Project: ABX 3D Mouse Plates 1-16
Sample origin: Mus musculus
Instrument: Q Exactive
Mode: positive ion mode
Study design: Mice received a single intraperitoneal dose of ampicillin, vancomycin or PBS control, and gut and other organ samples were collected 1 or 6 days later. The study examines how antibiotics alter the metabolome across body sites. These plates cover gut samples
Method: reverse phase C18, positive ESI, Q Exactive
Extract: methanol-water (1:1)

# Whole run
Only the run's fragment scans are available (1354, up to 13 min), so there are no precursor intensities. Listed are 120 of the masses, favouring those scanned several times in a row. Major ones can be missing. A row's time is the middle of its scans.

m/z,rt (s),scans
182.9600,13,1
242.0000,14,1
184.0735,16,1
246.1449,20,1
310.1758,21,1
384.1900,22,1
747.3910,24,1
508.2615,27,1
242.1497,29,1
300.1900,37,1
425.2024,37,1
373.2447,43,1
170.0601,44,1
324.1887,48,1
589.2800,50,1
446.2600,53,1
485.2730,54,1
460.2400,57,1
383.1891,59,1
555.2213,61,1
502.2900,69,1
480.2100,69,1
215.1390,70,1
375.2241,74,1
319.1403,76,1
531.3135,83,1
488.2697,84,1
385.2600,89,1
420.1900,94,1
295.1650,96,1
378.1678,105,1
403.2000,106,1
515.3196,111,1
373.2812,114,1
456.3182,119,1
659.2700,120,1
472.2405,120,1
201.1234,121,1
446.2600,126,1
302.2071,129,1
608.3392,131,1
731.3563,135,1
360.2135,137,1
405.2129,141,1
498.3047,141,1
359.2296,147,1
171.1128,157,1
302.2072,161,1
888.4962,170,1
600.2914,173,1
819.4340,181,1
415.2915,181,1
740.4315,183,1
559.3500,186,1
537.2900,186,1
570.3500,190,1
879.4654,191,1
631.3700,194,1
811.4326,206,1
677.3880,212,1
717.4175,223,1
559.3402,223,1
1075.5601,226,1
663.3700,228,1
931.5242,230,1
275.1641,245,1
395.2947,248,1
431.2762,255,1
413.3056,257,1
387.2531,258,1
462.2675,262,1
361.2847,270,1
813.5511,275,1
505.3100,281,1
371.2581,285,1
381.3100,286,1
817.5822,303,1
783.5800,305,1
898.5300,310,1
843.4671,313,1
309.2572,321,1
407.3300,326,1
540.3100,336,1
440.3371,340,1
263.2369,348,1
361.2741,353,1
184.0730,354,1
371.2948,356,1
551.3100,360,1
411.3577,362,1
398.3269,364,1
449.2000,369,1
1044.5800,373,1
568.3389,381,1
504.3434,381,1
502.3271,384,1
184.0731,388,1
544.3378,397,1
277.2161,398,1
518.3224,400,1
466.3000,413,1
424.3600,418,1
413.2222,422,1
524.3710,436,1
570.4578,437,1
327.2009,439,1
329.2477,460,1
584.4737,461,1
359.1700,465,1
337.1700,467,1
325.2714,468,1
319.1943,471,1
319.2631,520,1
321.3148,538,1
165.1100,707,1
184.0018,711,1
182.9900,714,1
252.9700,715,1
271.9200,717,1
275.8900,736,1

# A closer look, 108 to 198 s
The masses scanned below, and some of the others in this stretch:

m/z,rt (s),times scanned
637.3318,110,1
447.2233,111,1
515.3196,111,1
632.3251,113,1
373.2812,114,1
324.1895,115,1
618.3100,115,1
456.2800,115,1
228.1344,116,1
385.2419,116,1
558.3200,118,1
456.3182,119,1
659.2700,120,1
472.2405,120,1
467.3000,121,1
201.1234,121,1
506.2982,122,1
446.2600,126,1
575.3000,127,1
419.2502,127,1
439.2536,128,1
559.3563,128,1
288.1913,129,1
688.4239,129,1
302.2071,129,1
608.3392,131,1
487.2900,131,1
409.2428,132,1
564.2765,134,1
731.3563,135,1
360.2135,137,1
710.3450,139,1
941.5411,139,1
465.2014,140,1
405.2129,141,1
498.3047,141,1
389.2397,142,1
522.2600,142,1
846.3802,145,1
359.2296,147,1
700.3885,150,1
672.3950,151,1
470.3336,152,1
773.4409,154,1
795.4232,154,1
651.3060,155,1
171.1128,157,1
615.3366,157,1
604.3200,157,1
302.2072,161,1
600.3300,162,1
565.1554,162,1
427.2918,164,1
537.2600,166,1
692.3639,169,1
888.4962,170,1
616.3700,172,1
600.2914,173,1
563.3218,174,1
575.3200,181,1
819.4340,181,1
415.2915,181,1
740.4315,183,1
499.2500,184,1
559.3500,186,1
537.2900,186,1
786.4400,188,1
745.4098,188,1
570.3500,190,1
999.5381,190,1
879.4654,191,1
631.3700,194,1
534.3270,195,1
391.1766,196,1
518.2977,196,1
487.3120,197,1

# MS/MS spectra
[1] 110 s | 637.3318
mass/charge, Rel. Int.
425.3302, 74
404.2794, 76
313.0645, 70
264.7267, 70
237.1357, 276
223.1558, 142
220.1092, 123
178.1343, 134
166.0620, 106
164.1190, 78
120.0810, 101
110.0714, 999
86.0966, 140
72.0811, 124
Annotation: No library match. No formula scored well. Fragments with one fitting formula: 120.0810 C8H10N+, 110.0714 C5H8N3+, 86.0966 C5H12N+, 72.0811 C4H10N+. Possible markers: 110.0714 (histidine immonium).

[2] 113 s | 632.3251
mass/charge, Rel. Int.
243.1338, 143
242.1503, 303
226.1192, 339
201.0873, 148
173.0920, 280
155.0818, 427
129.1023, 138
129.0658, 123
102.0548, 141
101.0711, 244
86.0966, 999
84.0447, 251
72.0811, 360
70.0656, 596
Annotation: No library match. No formula scored well. Fragments with one fitting formula: 173.0920 C7H13N2O3+, 155.0818 C7H11N2O2+, 129.0658 C5H9N2O2+, 102.0548 C4H8NO2+, 101.0711 C4H9N2O+, 86.0966 C5H12N+, 84.0447 C4H6NO+, 72.0811 C4H10N+, 70.0656 C4H8N+. Possible markers: 86.0966 (leucine or isoleucine immonium), 84.0447 (glutamate or glutamine fragment), 70.0656 (proline immonium).

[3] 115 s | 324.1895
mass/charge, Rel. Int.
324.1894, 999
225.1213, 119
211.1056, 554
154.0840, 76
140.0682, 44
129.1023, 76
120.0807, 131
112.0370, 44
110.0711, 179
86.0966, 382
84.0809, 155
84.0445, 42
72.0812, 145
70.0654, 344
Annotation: Ion C14H27N3NaO4+, likely [M+Na]+ of C14H27N3O4; structure open. (p = 0.80).
Peak assignments:
  m/z 324.1894 precursor
  m/z 225.1213 C9H18N2NaO3+
  m/z 211.1056 C8H16N2NaO3+
  m/z 154.0840 C6H13NNaO2+
  m/z 140.0682 C5H11NNaO2+
  m/z 120.0807 C8H10N+
  m/z 112.0370 C3H7NNaO2+
  m/z 110.0711 C5H8N3+
  m/z 86.0966 C5H12N+
  m/z 84.0809 C5H10N+
  m/z 84.0445 C4H6NO+
  m/z 72.0812 C4H10N+
  m/z 70.0654 C4H8N+

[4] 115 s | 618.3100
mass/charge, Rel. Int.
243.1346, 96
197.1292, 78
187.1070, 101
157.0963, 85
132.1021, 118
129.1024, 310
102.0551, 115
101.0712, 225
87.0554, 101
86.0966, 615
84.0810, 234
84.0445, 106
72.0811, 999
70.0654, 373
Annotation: Ion formula probably C25H44N7O11+. (p = 0.60).
Peak assignments:
  m/z 197.1292 C10H17N2O2+
  m/z 187.1070 C8H15N2O3+
  m/z 132.1021 C6H14NO2+
  m/z 102.0551 C4H8NO2+
  m/z 101.0712 C4H9N2O+
  m/z 87.0554 C3H7N2O+
  m/z 86.0966 C5H12N+
  m/z 84.0810 C5H10N+
  m/z 84.0445 C4H6NO+
  m/z 72.0811 C4H10N+
  m/z 70.0654 C4H8N+

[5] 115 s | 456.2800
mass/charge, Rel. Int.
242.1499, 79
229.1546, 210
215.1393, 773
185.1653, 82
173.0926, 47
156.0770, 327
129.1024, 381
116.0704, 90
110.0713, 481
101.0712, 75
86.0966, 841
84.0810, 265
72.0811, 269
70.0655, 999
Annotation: Ion formula probably C21H38N5O6+. (p = 0.67).
Peak assignments:
  m/z 242.1499 C11H20N3O3+
  m/z 229.1546 C11H21N2O3+
  m/z 215.1393 C10H19N2O3+
  m/z 185.1653 C10H21N2O+
  m/z 173.0926 C7H13N2O3+
  m/z 156.0770 C6H10N3O2+
  m/z 116.0704 C5H10NO2+
  m/z 110.0713 C5H8N3+
  m/z 101.0712 C4H9N2O+
  m/z 86.0966 C5H12N+
  m/z 84.0810 C5H10N+
  m/z 72.0811 C4H10N+
  m/z 70.0655 C4H8N+

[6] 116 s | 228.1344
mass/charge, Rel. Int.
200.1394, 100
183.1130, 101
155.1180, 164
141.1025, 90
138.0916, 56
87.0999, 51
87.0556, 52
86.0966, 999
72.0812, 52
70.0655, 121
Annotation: Ion formula probably C10H18N3O3+. May be an in-source fragment. (p = 0.84).
Peak assignments:
  m/z 200.1394 C9H18N3O2+
  m/z 183.1130 C9H15N2O2+
  m/z 155.1180 C8H15N2O+
  m/z 141.1025 C7H13N2O+
  m/z 138.0916 C8H12NO+
  m/z 87.0556 C3H7N2O+
  m/z 86.0966 C5H12N+
  m/z 72.0812 C4H10N+
  m/z 70.0655 C4H8N+

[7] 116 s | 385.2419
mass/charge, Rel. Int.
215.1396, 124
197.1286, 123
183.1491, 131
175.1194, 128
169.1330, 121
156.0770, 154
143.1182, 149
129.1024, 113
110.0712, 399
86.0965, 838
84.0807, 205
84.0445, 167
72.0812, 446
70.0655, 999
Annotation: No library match. No formula scored well. Fragments with one fitting formula: 156.0770 C6H10N3O2+, 143.1182 C7H15N2O+, 110.0712 C5H8N3+, 86.0965 C5H12N+, 84.0807 C5H10N+, 84.0445 C4H6NO+, 72.0812 C4H10N+, 70.0655 C4H8N+. Possible markers: 110.0712 (histidine immonium), 86.0965 (leucine or isoleucine immonium), 84.0807 (lysine or pipecolate immonium).

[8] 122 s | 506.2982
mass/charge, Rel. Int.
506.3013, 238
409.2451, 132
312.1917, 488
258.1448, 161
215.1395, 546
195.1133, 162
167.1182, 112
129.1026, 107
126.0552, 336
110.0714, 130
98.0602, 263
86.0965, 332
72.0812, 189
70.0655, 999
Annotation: Ion formula probably C25H40N5O6+. This scan alone may not settle the call. (p = 0.70).
Peak assignments:
  m/z 506.3013 precursor
  m/z 409.2451 C20H33N4O5+
  m/z 312.1917 C15H26N3O4+
  m/z 258.1448 C11H20N3O4+
  m/z 215.1395 C10H19N2O3+
  m/z 195.1133 C10H15N2O2+
  m/z 167.1182 C9H15N2O+
  m/z 126.0552 C6H8NO2+
  m/z 110.0714 C5H8N3+
  m/z 98.0602 C5H8NO+
  m/z 86.0965 C5H12N+
  m/z 72.0812 C4H10N+
  m/z 70.0655 C4H8N+

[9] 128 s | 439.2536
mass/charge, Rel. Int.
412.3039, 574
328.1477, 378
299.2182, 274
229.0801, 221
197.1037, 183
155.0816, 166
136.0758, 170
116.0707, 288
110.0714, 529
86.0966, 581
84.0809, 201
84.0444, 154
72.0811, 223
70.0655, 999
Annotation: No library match. No formula scored well. Fragments with one fitting formula: 155.0816 C7H11N2O2+, 136.0758 C8H10NO+, 116.0707 C5H10NO2+, 110.0714 C5H8N3+, 86.0966 C5H12N+, 84.0809 C5H10N+, 84.0444 C4H6NO+, 72.0811 C4H10N+, 70.0655 C4H8N+. Possible markers: 136.0758 (tyrosine immonium), 110.0714 (histidine immonium), 86.0966 (leucine or isoleucine immonium).

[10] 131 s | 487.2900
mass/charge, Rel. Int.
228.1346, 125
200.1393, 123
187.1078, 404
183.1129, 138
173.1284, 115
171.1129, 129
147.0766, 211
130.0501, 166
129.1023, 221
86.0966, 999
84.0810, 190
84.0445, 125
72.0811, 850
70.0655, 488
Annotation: Ion C21H39N6O7+, likely [M+H]+ of C21H38N6O7; structure open. This scan alone may not settle the call. (p = 0.75).
Peak assignments:
  m/z 228.1346 C10H18N3O3+
  m/z 200.1393 C9H18N3O2+
  m/z 187.1078 C8H15N2O3+
  m/z 183.1129 C9H15N2O2+
  m/z 173.1284 C8H17N2O2+
  m/z 171.1129 C8H15N2O2+
  m/z 147.0766 C5H11N2O3+
  m/z 130.0501 C5H8NO3+
  m/z 86.0966 C5H12N+
  m/z 84.0810 C5H10N+
  m/z 84.0445 C4H6NO+
  m/z 72.0811 C4H10N+
  m/z 70.0655 C4H8N+

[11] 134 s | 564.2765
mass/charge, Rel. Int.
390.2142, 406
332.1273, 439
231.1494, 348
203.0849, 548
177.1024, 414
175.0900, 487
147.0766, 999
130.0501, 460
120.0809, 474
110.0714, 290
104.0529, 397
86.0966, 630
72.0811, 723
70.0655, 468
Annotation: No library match. No formula scored well. Fragments with one fitting formula: 147.0766 C5H11N2O3+, 130.0501 C5H8NO3+, 120.0809 C8H10N+, 110.0714 C5H8N3+, 86.0966 C5H12N+, 72.0811 C4H10N+, 70.0655 C4H8N+. Possible markers: 120.0809 (phenylalanine immonium), 110.0714 (histidine immonium), 86.0966 (leucine or isoleucine immonium).

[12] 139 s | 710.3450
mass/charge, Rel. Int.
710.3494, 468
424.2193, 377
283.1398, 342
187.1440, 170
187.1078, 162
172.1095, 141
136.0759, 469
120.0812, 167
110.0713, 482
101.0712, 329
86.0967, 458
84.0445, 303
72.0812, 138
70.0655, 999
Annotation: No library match. Formula candidates: C29H52N5O15+, score 0.08. Fragments with one fitting formula: 136.0759 C8H10NO+, 120.0812 C8H10N+, 110.0713 C5H8N3+, 101.0712 C4H9N2O+, 86.0967 C5H12N+, 84.0445 C4H6NO+, 72.0812 C4H10N+, 70.0655 C4H8N+. Possible markers: 136.0759 (tyrosine immonium), 120.0812 (phenylalanine immonium), 110.0713 (histidine immonium).

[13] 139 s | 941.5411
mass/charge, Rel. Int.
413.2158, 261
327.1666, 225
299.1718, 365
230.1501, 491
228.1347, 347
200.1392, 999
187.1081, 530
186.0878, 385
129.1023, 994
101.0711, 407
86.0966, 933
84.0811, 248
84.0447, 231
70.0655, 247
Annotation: Ion formula probably C41H73N12O13+. (p = 0.69).
Peak assignments:
  m/z 230.1501 C10H20N3O3+
  m/z 228.1347 C10H18N3O3+
  m/z 200.1392 C9H18N3O2+
  m/z 187.1081 C8H15N2O3+
  m/z 186.0878 C7H12N3O3+
  m/z 101.0711 C4H9N2O+
  m/z 86.0966 C5H12N+
  m/z 84.0811 C5H10N+
  m/z 84.0447 C4H6NO+
  m/z 70.0655 C4H8N+

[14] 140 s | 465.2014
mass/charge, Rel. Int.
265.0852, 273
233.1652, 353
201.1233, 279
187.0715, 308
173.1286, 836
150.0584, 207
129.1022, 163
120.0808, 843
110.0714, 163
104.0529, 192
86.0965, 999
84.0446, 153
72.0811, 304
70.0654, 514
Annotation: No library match. Formula candidates: C18H33N4O8S+, score 0.13. Fragments with one fitting formula: 173.1286 C8H17N2O2+, 120.0808 C8H10N+, 110.0714 C5H8N3+, 86.0965 C5H12N+, 84.0446 C4H6NO+, 72.0811 C4H10N+, 70.0654 C4H8N+. Possible markers: 120.0808 (phenylalanine immonium), 110.0714 (histidine immonium), 86.0965 (leucine or isoleucine immonium).

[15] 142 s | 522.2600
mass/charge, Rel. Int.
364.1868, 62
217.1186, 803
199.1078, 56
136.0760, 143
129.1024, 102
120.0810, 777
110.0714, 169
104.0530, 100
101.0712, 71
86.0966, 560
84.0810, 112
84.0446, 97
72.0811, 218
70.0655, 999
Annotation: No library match. Formula candidates: C29H36N3O6+, score 0.33. Fragments with one fitting formula: 136.0760 C8H10NO+, 120.0810 C8H10N+, 110.0714 C5H8N3+, 101.0712 C4H9N2O+, 86.0966 C5H12N+, 84.0810 C5H10N+, 84.0446 C4H6NO+, 72.0811 C4H10N+, 70.0655 C4H8N+. Possible markers: 120.0810 (phenylalanine immonium), 110.0714 (histidine immonium), 86.0966 (leucine or isoleucine immonium).

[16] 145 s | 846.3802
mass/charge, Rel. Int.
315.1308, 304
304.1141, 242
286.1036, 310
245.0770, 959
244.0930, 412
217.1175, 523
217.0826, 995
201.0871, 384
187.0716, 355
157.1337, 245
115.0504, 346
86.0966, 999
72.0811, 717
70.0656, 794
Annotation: Ion C34H56N9O16+, likely [M+H]+ of C34H55N9O16; structure open. This scan alone may not settle the call. (p = 0.77).
Peak assignments:
  m/z 304.1141 C11H18N3O7+
  m/z 286.1036 C11H16N3O6+
  m/z 245.0770 C9H13N2O6+
  m/z 244.0930 C9H14N3O5+
  m/z 201.0871 C8H13N2O4+
  m/z 187.0716 C7H11N2O4+
  m/z 157.1337 C8H17N2O+
  m/z 115.0504 C4H7N2O2+
  m/z 86.0966 C5H12N+
  m/z 72.0811 C4H10N+
  m/z 70.0656 C4H8N+

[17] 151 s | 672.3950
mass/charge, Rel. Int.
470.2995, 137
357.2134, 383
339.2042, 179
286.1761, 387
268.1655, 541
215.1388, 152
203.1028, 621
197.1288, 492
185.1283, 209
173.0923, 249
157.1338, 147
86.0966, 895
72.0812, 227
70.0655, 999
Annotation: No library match. No formula scored well. Fragments with one fitting formula: 173.0923 C7H13N2O3+, 157.1338 C8H17N2O+, 86.0966 C5H12N+, 72.0812 C4H10N+, 70.0655 C4H8N+. Possible markers: 86.0966 (leucine or isoleucine immonium), 70.0655 (proline immonium).

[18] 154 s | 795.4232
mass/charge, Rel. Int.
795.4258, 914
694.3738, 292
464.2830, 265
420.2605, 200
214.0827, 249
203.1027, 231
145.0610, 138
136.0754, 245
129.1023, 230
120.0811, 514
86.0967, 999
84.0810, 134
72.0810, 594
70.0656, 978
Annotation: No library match. No formula scored well. Fragments with one fitting formula: 145.0610 C5H9N2O3+, 120.0811 C8H10N+, 86.0967 C5H12N+, 84.0810 C5H10N+, 72.0810 C4H10N+, 70.0656 C4H8N+. Possible markers: 120.0811 (phenylalanine immonium), 86.0967 (leucine or isoleucine immonium), 70.0656 (proline immonium).

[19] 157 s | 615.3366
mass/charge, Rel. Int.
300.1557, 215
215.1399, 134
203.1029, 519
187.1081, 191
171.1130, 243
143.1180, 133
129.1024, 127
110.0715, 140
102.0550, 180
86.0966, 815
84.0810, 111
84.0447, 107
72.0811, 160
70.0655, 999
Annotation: Ion formula probably C27H47N6O10+. (p = 0.66).
Peak assignments:
  m/z 300.1557 C13H22N3O5+
  m/z 215.1399 C10H19N2O3+
  m/z 203.1029 C8H15N2O4+
  m/z 187.1081 C8H15N2O3+
  m/z 171.1130 C8H15N2O2+
  m/z 143.1180 C7H15N2O+
  m/z 110.0715 C5H8N3+
  m/z 102.0550 C4H8NO2+
  m/z 86.0966 C5H12N+
  m/z 84.0810 C5H10N+
  m/z 84.0447 C4H6NO+
  m/z 72.0811 C4H10N+
  m/z 70.0655 C4H8N+

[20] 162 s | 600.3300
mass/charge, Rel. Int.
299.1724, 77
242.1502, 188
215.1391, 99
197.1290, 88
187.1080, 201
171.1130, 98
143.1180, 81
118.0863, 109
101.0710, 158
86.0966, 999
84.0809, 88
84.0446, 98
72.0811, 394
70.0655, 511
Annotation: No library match. No formula scored well. Fragments with one fitting formula: 171.1130 C8H15N2O2+, 143.1180 C7H15N2O+, 118.0863 C5H12NO2+, 101.0710 C4H9N2O+, 86.0966 C5H12N+, 84.0809 C5H10N+, 84.0446 C4H6NO+, 72.0811 C4H10N+, 70.0655 C4H8N+. Possible markers: 86.0966 (leucine or isoleucine immonium), 70.0655 (proline immonium).

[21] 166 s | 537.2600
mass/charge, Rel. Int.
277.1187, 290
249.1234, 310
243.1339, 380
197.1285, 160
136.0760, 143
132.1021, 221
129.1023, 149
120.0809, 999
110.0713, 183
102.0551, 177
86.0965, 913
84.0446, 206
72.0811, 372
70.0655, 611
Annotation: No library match. Formula candidates: C30H37N2O7+, score 0.32. Fragments with one fitting formula: 136.0760 C8H10NO+, 132.1021 C6H14NO2+, 120.0809 C8H10N+, 110.0713 C5H8N3+, 102.0551 C4H8NO2+, 86.0965 C5H12N+, 84.0446 C4H6NO+, 72.0811 C4H10N+, 70.0655 C4H8N+. Possible markers: 120.0809 (phenylalanine immonium), 110.0713 (histidine immonium), 86.0965 (leucine or isoleucine immonium).

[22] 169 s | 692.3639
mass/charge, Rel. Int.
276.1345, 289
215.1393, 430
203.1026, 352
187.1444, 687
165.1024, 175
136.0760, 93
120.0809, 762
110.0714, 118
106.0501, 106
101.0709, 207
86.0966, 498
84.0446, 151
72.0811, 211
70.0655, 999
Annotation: Ion C32H50N7O10+, likely [M+H]+ of C32H49N7O10; structure open. (p = 0.80).
Peak assignments:
  m/z 276.1345 C14H18N3O3+
  m/z 215.1393 C10H19N2O3+
  m/z 203.1026 C8H15N2O4+
  m/z 187.1444 C9H19N2O2+
  m/z 165.1024 C9H13N2O+
  m/z 136.0760 C8H10NO+
  m/z 120.0809 C8H10N+
  m/z 110.0714 C5H8N3+
  m/z 106.0501 C3H8NO3+
  m/z 101.0709 C4H9N2O+
  m/z 86.0966 C5H12N+
  m/z 84.0446 C4H6NO+
  m/z 72.0811 C4H10N+
  m/z 70.0655 C4H8N+
Ranked candidates for C32H49N7O10 [M+H]+:
  CC(C)CC(NC(=O)C(N)C(C)O)C(=O)NC(Cc1ccccc1)C(=O)NC(CCC(N)=O)C(=O)N1CCCC1C(=O)NC(CO)C(=O)O (in silico): 8%
  CCC(C)C(NC(=O)C(N)C(C)O)C(=O)NC(Cc1ccccc1)C(=O)NC(CCC(N)=O)C(=O)N1CCCC1C(=O)NC(CO)C(=O)O (in silico): 4%
  something else: 88%

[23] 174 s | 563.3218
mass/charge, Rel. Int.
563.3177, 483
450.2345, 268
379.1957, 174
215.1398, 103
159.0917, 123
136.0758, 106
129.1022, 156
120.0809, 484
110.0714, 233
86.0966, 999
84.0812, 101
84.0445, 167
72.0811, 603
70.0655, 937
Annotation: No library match. Formula candidates: C24H47N6O7S+, score 0.11. Fragments with one fitting formula: 159.0917 C10H11N2+, 136.0758 C8H10NO+, 120.0809 C8H10N+, 110.0714 C5H8N3+, 86.0966 C5H12N+, 84.0812 C5H10N+, 84.0445 C4H6NO+, 72.0811 C4H10N+, 70.0655 C4H8N+. Possible markers: 120.0809 (phenylalanine immonium), 110.0714 (histidine immonium), 86.0966 (leucine or isoleucine immonium).

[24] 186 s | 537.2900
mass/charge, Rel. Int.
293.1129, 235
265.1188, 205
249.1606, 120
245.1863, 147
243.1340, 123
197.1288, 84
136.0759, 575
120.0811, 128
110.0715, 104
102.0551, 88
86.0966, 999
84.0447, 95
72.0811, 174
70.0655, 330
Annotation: Ion C26H41N4O8+, likely [M+H]+ of C26H40N4O8; structure open. (p = 0.77).
Peak assignments:
  m/z 293.1129 C14H17N2O5+
  m/z 265.1188 C13H17N2O4+
  m/z 249.1606 C14H21N2O2+
  m/z 245.1863 C12H25N2O3+
  m/z 243.1340 C11H19N2O4+
  m/z 197.1288 C10H17N2O2+
  m/z 136.0759 C8H10NO+
  m/z 120.0811 C8H10N+
  m/z 110.0715 C5H8N3+
  m/z 102.0551 C4H8NO2+
  m/z 86.0966 C5H12N+
  m/z 84.0447 C4H6NO+
  m/z 72.0811 C4H10N+
  m/z 70.0655 C4H8N+

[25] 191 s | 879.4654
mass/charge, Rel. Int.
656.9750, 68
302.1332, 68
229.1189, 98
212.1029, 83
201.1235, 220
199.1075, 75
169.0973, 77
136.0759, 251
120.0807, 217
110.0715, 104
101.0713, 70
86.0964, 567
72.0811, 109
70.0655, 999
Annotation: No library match. No formula scored well. Fragments with one fitting formula: 169.0973 C8H13N2O2+, 136.0759 C8H10NO+, 120.0807 C8H10N+, 110.0715 C5H8N3+, 101.0713 C4H9N2O+, 86.0964 C5H12N+, 72.0811 C4H10N+, 70.0655 C4H8N+. Possible markers: 136.0759 (tyrosine immonium), 120.0807 (phenylalanine immonium), 86.0964 (leucine or isoleucine immonium).

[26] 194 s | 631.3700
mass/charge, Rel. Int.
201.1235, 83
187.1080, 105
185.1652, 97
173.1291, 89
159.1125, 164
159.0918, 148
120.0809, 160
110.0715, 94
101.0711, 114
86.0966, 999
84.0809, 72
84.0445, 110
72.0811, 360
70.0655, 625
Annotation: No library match. No formula scored well. Fragments with one fitting formula: 159.0918 C10H11N2+, 120.0809 C8H10N+, 110.0715 C5H8N3+, 101.0711 C4H9N2O+, 86.0966 C5H12N+, 84.0809 C5H10N+, 84.0445 C4H6NO+, 72.0811 C4H10N+, 70.0655 C4H8N+. Possible markers: 120.0809 (phenylalanine immonium), 86.0966 (leucine or isoleucine immonium), 70.0655 (proline immonium).

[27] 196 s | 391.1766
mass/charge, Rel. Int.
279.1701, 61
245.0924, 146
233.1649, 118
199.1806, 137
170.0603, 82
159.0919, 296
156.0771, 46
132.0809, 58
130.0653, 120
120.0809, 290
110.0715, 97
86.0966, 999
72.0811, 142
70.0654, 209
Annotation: [M+H]+ of C22H22N4O3; probably H-trp-trp-oh, NC(Cc1c[nH]c2ccccc12)C(=O)NC(Cc1c[nH]c2ccccc12)C(=O)O or a near isomer. (p = 0.82).
Peak assignments:
  m/z 245.0924 C13H13N2O3+
  m/z 170.0603 C11H8NO+
  m/z 159.0919 C10H11N2+
  m/z 156.0771 C6H10N3O2+
  m/z 132.0809 C9H10N+
  m/z 130.0653 C9H8N+
  m/z 120.0809 C8H10N+
  m/z 110.0715 C5H8N3+
  m/z 86.0966 C5H12N+
  m/z 72.0811 C4H10N+
  m/z 70.0654 C4H8N+

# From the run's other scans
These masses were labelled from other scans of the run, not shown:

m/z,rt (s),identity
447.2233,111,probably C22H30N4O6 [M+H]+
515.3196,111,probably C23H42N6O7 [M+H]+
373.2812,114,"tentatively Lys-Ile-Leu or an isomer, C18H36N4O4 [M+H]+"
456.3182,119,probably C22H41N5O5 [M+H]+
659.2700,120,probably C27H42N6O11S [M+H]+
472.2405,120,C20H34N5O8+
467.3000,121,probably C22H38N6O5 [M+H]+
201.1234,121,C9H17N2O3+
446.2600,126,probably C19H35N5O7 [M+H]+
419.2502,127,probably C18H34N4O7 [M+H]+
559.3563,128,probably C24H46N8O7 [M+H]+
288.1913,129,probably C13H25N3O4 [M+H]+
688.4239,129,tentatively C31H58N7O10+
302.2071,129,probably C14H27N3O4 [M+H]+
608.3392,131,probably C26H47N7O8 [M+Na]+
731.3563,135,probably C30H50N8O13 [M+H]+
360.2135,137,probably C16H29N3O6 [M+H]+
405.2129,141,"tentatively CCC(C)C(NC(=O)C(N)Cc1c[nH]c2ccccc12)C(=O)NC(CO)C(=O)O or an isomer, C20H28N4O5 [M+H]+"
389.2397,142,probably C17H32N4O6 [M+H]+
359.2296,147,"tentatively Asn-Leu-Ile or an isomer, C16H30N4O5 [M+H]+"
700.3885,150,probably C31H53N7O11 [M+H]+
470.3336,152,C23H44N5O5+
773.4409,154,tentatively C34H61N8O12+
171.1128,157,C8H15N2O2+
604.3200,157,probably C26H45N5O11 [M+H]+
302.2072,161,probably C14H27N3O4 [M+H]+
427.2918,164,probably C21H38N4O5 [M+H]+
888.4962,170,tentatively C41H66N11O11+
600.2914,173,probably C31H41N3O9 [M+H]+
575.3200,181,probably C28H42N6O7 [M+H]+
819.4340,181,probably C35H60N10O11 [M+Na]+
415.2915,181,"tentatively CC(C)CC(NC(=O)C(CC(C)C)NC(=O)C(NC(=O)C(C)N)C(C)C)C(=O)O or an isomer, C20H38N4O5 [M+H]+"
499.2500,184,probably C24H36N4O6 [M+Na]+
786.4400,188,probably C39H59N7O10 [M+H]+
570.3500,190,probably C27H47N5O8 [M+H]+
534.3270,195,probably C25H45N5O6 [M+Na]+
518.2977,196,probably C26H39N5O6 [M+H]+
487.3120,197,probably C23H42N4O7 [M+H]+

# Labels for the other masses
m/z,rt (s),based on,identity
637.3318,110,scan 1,no label
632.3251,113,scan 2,no label
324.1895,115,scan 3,probably C14H27N3O4 [M+Na]+
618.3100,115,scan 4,tentatively C25H44N7O11+
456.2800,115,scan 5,tentatively C21H38N5O6+
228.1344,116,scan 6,tentatively C10H18N3O3+
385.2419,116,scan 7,no label
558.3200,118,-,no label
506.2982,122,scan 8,tentatively C25H40N5O6+
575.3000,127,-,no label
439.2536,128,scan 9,no label
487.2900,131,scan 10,probably C21H38N6O7 [M+H]+
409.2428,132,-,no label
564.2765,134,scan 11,no label
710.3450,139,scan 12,no label
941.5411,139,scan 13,tentatively C41H73N12O13+
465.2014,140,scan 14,no label
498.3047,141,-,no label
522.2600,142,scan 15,no label
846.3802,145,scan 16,probably C34H55N9O16 [M+H]+
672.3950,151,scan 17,no label
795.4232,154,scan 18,no label
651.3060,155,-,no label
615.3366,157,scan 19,tentatively C27H47N6O10+
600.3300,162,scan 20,no label
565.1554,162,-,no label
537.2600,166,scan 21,no label
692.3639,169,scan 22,probably C32H49N7O10 [M+H]+
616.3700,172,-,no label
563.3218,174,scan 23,no label
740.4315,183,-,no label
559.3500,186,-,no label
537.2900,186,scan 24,probably C26H40N4O8 [M+H]+
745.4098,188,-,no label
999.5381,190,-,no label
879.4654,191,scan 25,no label
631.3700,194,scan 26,no label
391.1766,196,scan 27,"likely H-trp-trp-oh or an isomer, C22H22N4O3 [M+H]+"